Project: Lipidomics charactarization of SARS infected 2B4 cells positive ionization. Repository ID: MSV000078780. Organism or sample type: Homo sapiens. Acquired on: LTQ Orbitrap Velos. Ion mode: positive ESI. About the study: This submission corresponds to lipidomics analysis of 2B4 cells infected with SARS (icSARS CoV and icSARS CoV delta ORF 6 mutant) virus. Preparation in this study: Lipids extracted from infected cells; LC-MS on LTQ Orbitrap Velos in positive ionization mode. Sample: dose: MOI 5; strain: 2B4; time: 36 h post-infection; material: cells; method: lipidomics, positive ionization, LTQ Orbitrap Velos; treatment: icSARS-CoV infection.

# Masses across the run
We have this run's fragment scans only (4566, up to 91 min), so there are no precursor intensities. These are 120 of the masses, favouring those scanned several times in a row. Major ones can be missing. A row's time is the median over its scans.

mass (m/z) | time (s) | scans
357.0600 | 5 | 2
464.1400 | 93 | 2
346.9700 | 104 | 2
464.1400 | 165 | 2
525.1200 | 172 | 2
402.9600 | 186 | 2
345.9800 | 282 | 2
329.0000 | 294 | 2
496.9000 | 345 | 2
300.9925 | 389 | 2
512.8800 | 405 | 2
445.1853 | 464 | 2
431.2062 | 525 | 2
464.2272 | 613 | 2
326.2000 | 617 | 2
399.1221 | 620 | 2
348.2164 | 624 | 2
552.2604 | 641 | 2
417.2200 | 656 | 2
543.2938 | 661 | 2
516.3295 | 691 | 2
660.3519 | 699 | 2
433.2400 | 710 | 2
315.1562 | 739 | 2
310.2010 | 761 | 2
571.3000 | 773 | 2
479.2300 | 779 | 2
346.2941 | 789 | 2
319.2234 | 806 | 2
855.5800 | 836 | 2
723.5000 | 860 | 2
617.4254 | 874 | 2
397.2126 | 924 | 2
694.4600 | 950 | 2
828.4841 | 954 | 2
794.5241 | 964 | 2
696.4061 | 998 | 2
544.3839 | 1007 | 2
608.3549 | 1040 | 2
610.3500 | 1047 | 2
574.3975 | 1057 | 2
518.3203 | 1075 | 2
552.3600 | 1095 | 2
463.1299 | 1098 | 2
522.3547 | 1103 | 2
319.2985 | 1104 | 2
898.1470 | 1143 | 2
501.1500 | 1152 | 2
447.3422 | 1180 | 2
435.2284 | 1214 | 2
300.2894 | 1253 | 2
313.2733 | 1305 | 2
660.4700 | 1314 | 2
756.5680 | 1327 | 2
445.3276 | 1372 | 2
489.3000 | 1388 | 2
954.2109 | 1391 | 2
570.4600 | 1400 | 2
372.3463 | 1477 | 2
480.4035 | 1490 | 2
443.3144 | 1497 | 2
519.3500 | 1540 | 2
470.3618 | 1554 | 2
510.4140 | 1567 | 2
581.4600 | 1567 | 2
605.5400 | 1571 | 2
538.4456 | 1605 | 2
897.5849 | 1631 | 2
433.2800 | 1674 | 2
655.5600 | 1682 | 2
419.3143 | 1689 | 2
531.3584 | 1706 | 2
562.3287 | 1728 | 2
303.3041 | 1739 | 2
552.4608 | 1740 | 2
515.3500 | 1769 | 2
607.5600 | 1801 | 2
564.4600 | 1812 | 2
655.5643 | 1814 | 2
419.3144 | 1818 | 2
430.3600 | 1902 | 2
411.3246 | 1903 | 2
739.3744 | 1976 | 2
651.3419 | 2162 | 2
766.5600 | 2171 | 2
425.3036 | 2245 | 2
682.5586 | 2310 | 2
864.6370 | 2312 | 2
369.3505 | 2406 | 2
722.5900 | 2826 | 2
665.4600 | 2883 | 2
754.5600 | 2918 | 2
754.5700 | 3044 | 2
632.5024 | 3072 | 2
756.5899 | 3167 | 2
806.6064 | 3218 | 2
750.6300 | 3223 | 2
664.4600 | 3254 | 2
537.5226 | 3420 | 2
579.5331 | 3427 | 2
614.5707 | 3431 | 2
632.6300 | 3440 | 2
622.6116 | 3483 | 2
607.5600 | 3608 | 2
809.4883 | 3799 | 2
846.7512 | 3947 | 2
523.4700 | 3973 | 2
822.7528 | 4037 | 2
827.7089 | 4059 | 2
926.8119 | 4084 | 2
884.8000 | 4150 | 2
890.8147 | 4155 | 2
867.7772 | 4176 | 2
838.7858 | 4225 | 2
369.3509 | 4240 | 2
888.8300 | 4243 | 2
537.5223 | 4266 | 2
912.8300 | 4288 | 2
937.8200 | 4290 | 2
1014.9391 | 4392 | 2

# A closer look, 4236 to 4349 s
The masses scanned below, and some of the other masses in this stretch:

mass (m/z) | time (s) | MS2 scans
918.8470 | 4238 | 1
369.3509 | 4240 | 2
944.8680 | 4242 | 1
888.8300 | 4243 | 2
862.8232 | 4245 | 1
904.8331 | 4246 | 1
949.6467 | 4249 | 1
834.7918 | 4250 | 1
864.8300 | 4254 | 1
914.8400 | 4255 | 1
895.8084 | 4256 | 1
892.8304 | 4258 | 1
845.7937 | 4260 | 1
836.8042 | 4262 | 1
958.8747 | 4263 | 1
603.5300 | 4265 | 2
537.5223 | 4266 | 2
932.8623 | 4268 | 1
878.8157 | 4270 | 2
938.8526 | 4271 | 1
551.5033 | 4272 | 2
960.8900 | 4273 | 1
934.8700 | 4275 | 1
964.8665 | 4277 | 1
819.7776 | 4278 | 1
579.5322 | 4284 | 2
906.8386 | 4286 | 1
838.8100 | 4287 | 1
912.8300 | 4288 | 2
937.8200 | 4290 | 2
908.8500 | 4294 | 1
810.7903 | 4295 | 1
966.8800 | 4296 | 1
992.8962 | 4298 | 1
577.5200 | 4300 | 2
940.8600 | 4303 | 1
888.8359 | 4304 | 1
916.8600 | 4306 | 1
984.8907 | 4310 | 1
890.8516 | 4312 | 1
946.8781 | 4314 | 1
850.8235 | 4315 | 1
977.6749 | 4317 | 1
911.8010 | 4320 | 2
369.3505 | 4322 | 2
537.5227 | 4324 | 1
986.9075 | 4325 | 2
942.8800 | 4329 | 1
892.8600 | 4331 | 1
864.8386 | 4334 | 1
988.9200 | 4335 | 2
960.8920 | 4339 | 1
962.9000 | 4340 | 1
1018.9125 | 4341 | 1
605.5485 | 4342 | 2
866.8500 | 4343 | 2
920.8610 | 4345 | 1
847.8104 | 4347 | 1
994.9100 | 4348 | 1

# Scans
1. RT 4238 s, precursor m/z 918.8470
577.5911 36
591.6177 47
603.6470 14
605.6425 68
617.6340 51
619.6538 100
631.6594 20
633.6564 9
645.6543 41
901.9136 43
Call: Tentative composition C58H112NO6+.

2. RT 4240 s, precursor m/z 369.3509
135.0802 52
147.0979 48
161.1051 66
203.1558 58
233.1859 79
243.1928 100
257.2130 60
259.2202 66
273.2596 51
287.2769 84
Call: Ion formula C27H45+; adduct and structure open. A better scan would help confirm this. Much of the strong signal is not assigned to this ion.

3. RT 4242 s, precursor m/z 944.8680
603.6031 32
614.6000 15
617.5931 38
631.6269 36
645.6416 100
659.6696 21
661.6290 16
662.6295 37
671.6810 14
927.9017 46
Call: Tentative composition C60H114NO6+. A better scan would help confirm this.

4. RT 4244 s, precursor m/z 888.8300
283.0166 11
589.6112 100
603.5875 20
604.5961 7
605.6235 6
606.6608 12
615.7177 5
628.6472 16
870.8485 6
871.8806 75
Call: Tentative composition C57H110NO5+. A better scan would help confirm this.

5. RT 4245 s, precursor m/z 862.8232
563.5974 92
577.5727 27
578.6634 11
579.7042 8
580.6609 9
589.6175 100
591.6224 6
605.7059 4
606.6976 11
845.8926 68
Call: Tentative composition C55H108NO5+. A better scan would help confirm this. Confidence 0.70.

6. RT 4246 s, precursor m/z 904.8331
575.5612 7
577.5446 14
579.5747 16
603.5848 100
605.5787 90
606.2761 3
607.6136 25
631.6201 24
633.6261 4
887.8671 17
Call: Tentative composition C57H110NO6+. A better scan would help confirm this.

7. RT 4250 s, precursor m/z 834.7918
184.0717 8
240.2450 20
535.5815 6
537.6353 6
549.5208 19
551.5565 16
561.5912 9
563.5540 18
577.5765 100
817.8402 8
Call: Tentative composition C53H104NO5+. A better scan would help confirm this. Confidence 0.77.
Peak formulas, by exact mass:
  549.5208 C36H69O3+
  535.5815 C37H75O+

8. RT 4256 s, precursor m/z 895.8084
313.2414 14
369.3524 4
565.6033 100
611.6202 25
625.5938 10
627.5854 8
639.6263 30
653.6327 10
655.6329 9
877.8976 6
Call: Ion formula C59H107O5+; adduct and structure open. A better scan would help confirm this. Much of the strong signal is not assigned to this ion.

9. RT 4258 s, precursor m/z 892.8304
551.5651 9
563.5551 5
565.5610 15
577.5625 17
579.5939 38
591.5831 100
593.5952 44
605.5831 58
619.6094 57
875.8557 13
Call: Tentative composition C56H110NO6+. A better scan would help confirm this.

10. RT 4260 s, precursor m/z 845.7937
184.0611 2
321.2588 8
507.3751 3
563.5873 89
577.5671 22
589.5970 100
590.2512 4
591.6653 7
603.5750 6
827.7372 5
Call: Tentative composition C55H105O5+. A better scan would help confirm this.

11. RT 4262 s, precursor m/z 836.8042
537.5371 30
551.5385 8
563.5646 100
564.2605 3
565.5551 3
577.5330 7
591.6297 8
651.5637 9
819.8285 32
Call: Tentative composition C53H106NO5+. Confidence 0.65.
Peak formulas, by exact mass:
  551.5385 C36H71O3+

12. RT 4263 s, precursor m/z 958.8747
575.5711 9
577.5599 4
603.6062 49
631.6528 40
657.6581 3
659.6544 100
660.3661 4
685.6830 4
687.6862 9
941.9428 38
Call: Tentative composition C61H116NO6+. A better scan would help confirm this. Confidence 0.81.
Peak formulas, by exact mass:
  685.6830 C47H89O2+
  603.6062 C41H79O2+

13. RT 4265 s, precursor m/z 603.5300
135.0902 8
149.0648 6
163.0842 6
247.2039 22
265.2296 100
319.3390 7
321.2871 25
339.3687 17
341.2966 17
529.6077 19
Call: Ion formula C39H71O4+; adduct and structure open. A better scan would help confirm this. Much of the strong signal is not assigned to this ion.

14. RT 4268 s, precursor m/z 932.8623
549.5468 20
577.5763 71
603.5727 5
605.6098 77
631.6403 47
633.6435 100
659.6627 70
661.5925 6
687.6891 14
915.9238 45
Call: Tentative composition C59H114NO6+. Confidence 0.79.
Peak formulas, by exact mass:
  631.6403 C43H83O2+
  603.5727 C40H75O3+

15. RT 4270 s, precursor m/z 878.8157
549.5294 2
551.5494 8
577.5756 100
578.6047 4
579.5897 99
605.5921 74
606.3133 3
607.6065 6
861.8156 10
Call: Tentative composition C55H108NO6+. A better scan would help confirm this.

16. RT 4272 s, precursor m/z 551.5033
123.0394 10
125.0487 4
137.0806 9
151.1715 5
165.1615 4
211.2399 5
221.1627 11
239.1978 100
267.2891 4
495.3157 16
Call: Ion formula C35H67O4+; adduct and structure open. A better scan would help confirm this.

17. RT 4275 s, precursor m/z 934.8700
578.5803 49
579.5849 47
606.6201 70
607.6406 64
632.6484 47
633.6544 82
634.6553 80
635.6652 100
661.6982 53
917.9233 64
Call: Tentative composition C59H114NO6+. The selected precursor is its M+2 isotope peak.

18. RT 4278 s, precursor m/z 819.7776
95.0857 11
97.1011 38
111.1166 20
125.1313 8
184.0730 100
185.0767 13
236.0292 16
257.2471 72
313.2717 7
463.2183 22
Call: Low-mass fragments fit 111.1166 C8H15+, 97.1011 C7H13+, 95.0857 C7H11+.

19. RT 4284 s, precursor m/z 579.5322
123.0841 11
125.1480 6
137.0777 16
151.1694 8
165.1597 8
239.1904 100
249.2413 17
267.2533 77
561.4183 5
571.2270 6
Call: Ion formula C37H71O4+; adduct and structure open. A better scan would help confirm this.

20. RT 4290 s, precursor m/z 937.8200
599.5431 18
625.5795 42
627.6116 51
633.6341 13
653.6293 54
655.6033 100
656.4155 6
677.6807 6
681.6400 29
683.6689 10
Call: Tentative composition C61H109O6+.

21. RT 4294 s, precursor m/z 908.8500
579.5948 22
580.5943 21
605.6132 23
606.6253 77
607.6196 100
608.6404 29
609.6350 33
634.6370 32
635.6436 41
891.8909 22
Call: Tentative composition C57H112NO6+. The selected precursor is its M+2 isotope peak.

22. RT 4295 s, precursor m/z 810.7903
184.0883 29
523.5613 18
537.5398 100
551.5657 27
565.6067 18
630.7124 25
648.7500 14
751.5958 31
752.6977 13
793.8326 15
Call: Tentative composition C51H104NO5+. A better scan would help confirm this. Much of the strong signal is not assigned to this ion.

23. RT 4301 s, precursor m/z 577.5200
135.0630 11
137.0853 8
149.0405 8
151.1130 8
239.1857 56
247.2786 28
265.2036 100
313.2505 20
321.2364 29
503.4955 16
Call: Ion formula C37H69O4+; adduct and structure open. A better scan would help confirm this. Much of the strong signal is not assigned to this ion.

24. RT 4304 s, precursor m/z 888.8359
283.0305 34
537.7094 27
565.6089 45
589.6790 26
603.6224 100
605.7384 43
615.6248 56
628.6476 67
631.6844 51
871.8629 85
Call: Tentative composition C57H110NO5+. A better scan would help confirm this.

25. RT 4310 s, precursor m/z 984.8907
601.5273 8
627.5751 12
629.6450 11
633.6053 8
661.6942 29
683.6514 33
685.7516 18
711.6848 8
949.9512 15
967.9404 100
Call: Tentative composition C63H118NO6+.

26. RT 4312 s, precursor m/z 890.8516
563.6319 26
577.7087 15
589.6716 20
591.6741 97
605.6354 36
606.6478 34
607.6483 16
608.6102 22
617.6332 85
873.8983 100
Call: Tentative composition C57H112NO5+. A better scan would help confirm this.

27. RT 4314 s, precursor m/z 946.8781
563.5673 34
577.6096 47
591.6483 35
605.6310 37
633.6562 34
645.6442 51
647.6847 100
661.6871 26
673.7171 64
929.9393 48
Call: Tentative composition C60H116NO6+.

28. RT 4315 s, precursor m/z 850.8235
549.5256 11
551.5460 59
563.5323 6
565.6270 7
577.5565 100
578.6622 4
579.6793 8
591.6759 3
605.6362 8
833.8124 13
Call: Tentative composition C54H108NO5+.
Peak formulas, by exact mass:
  578.6622 C40H84N+
  577.5565 C38H73O3+
  565.6270 C39H81O+
  549.5256 C36H69O3+

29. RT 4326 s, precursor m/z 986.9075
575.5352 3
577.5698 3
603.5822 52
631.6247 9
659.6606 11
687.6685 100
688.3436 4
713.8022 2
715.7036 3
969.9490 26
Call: Ion formula C63H120NO6+; adduct and structure open. A better scan would help confirm this.

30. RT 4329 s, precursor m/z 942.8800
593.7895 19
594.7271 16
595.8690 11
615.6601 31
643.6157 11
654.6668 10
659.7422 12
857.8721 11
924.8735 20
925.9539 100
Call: Tentative composition C61H116NO5+.

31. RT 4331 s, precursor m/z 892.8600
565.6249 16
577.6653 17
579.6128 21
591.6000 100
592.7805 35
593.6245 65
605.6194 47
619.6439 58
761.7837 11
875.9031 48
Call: Tentative composition C57H112NO5+. The selected precursor is its M+2 isotope peak.

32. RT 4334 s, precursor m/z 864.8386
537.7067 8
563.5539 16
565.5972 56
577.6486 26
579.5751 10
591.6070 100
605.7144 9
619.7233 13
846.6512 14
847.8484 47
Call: Tentative composition C55H110NO5+. A better scan would help confirm this.

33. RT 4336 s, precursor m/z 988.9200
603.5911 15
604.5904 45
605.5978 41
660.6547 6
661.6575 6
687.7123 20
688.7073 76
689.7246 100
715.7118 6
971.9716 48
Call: Tentative composition C63H120NO6+. The selected precursor is its M+2 isotope peak.

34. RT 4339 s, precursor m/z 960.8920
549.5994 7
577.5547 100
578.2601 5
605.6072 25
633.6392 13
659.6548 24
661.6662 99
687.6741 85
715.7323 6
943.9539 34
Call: Tentative composition C61H118NO6+.

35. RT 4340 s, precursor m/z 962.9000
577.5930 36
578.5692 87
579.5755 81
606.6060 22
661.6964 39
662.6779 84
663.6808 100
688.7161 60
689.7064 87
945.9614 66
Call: Tentative composition C61H118NO6+. The selected precursor is its M+2 isotope peak.

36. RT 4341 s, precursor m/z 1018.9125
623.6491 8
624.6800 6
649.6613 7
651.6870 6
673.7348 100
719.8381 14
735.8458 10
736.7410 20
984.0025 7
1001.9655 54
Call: Tentative composition C67H120NO5+. Another ion of the same compound would help confirm this.

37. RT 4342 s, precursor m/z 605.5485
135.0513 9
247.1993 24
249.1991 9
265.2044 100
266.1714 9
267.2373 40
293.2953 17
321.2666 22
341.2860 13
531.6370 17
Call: Tentative composition C39H73O4+. A better scan would help confirm this. Much of the strong signal is not assigned to this ion.

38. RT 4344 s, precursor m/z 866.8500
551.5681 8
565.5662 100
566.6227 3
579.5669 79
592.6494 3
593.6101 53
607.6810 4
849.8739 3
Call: Tentative composition C55H112NO5+. A better scan would help confirm this.

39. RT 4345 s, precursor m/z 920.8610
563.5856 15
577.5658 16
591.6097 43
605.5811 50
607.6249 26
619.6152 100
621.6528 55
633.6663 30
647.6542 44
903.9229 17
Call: Tentative composition C58H114NO6+.

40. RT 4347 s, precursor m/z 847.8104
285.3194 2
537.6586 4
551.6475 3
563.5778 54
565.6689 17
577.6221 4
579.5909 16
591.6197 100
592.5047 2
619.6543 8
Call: Tentative composition C55H107O5+. A better scan would help confirm this. Much of the strong signal is not assigned to this ion.

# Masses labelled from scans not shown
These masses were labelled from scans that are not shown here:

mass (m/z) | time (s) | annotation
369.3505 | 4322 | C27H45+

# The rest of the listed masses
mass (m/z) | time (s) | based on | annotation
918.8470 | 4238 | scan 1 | tentatively C58H112NO6+
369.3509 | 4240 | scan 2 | probably C27H45+ (the spectrum may be mixed)
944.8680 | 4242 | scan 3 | tentatively C60H114NO6+
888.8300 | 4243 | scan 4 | tentatively C57H110NO5+
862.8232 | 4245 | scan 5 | tentatively C55H108NO5+
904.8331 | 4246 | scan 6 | tentatively C57H110NO6+
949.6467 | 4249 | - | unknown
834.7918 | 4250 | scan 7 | tentatively C53H104NO5+
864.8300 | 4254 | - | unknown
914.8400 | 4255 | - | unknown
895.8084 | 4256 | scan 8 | probably C59H107O5+ (the spectrum may be mixed)
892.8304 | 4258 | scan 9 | tentatively C56H110NO6+
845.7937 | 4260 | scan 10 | tentatively C55H105O5+
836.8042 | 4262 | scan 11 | tentatively C53H106NO5+
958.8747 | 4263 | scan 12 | tentatively C61H116NO6+
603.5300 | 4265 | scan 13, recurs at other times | probably C39H71O4+ (the spectrum may be mixed) (perhaps background, or a peak's tail)
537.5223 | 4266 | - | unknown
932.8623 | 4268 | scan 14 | tentatively C59H114NO6+
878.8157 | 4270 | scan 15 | tentatively C55H108NO6+
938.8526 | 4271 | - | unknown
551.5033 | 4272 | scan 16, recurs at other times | probably C35H67O4+ (perhaps background, or a peak's tail)
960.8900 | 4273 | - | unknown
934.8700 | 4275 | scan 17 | perhaps an isotope peak of C59H114NO6+
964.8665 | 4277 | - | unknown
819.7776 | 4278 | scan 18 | unknown
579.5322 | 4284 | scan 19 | probably C37H71O4+
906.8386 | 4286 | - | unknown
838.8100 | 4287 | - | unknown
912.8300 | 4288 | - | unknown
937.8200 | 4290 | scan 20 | tentatively C61H109O6+
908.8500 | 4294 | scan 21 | perhaps an isotope peak of C57H112NO6+
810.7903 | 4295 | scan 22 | tentatively C51H104NO5+ (the spectrum may be mixed)
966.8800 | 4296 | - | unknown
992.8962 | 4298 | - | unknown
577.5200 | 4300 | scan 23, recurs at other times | probably C37H69O4+ (the spectrum may be mixed) (perhaps background, or a peak's tail)
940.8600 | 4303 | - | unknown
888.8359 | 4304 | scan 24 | tentatively C57H110NO5+
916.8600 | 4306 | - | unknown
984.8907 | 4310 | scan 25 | tentatively C63H118NO6+
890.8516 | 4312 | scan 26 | tentatively C57H112NO5+
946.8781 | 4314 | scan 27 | tentatively C60H116NO6+
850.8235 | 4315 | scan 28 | tentatively C54H108NO5+
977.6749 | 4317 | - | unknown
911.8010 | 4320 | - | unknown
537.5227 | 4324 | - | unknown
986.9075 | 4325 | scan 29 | probably C63H120NO6+
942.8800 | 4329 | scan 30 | tentatively C61H116NO5+
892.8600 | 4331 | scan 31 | perhaps an isotope peak of C57H112NO5+
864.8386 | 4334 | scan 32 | tentatively C55H110NO5+
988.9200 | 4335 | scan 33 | perhaps an isotope peak of C63H120NO6+
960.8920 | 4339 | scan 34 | tentatively C61H118NO6+
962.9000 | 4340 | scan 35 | perhaps an isotope peak of C61H118NO6+
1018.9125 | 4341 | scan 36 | tentatively C67H120NO5+
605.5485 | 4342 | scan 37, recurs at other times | tentatively C39H73O4+ (the spectrum may be mixed) (perhaps background, or a peak's tail)
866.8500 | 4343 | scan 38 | tentatively C55H112NO5+
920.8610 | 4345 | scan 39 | tentatively C58H114NO6+
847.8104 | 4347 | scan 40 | tentatively C55H107O5+ (the spectrum may be mixed)
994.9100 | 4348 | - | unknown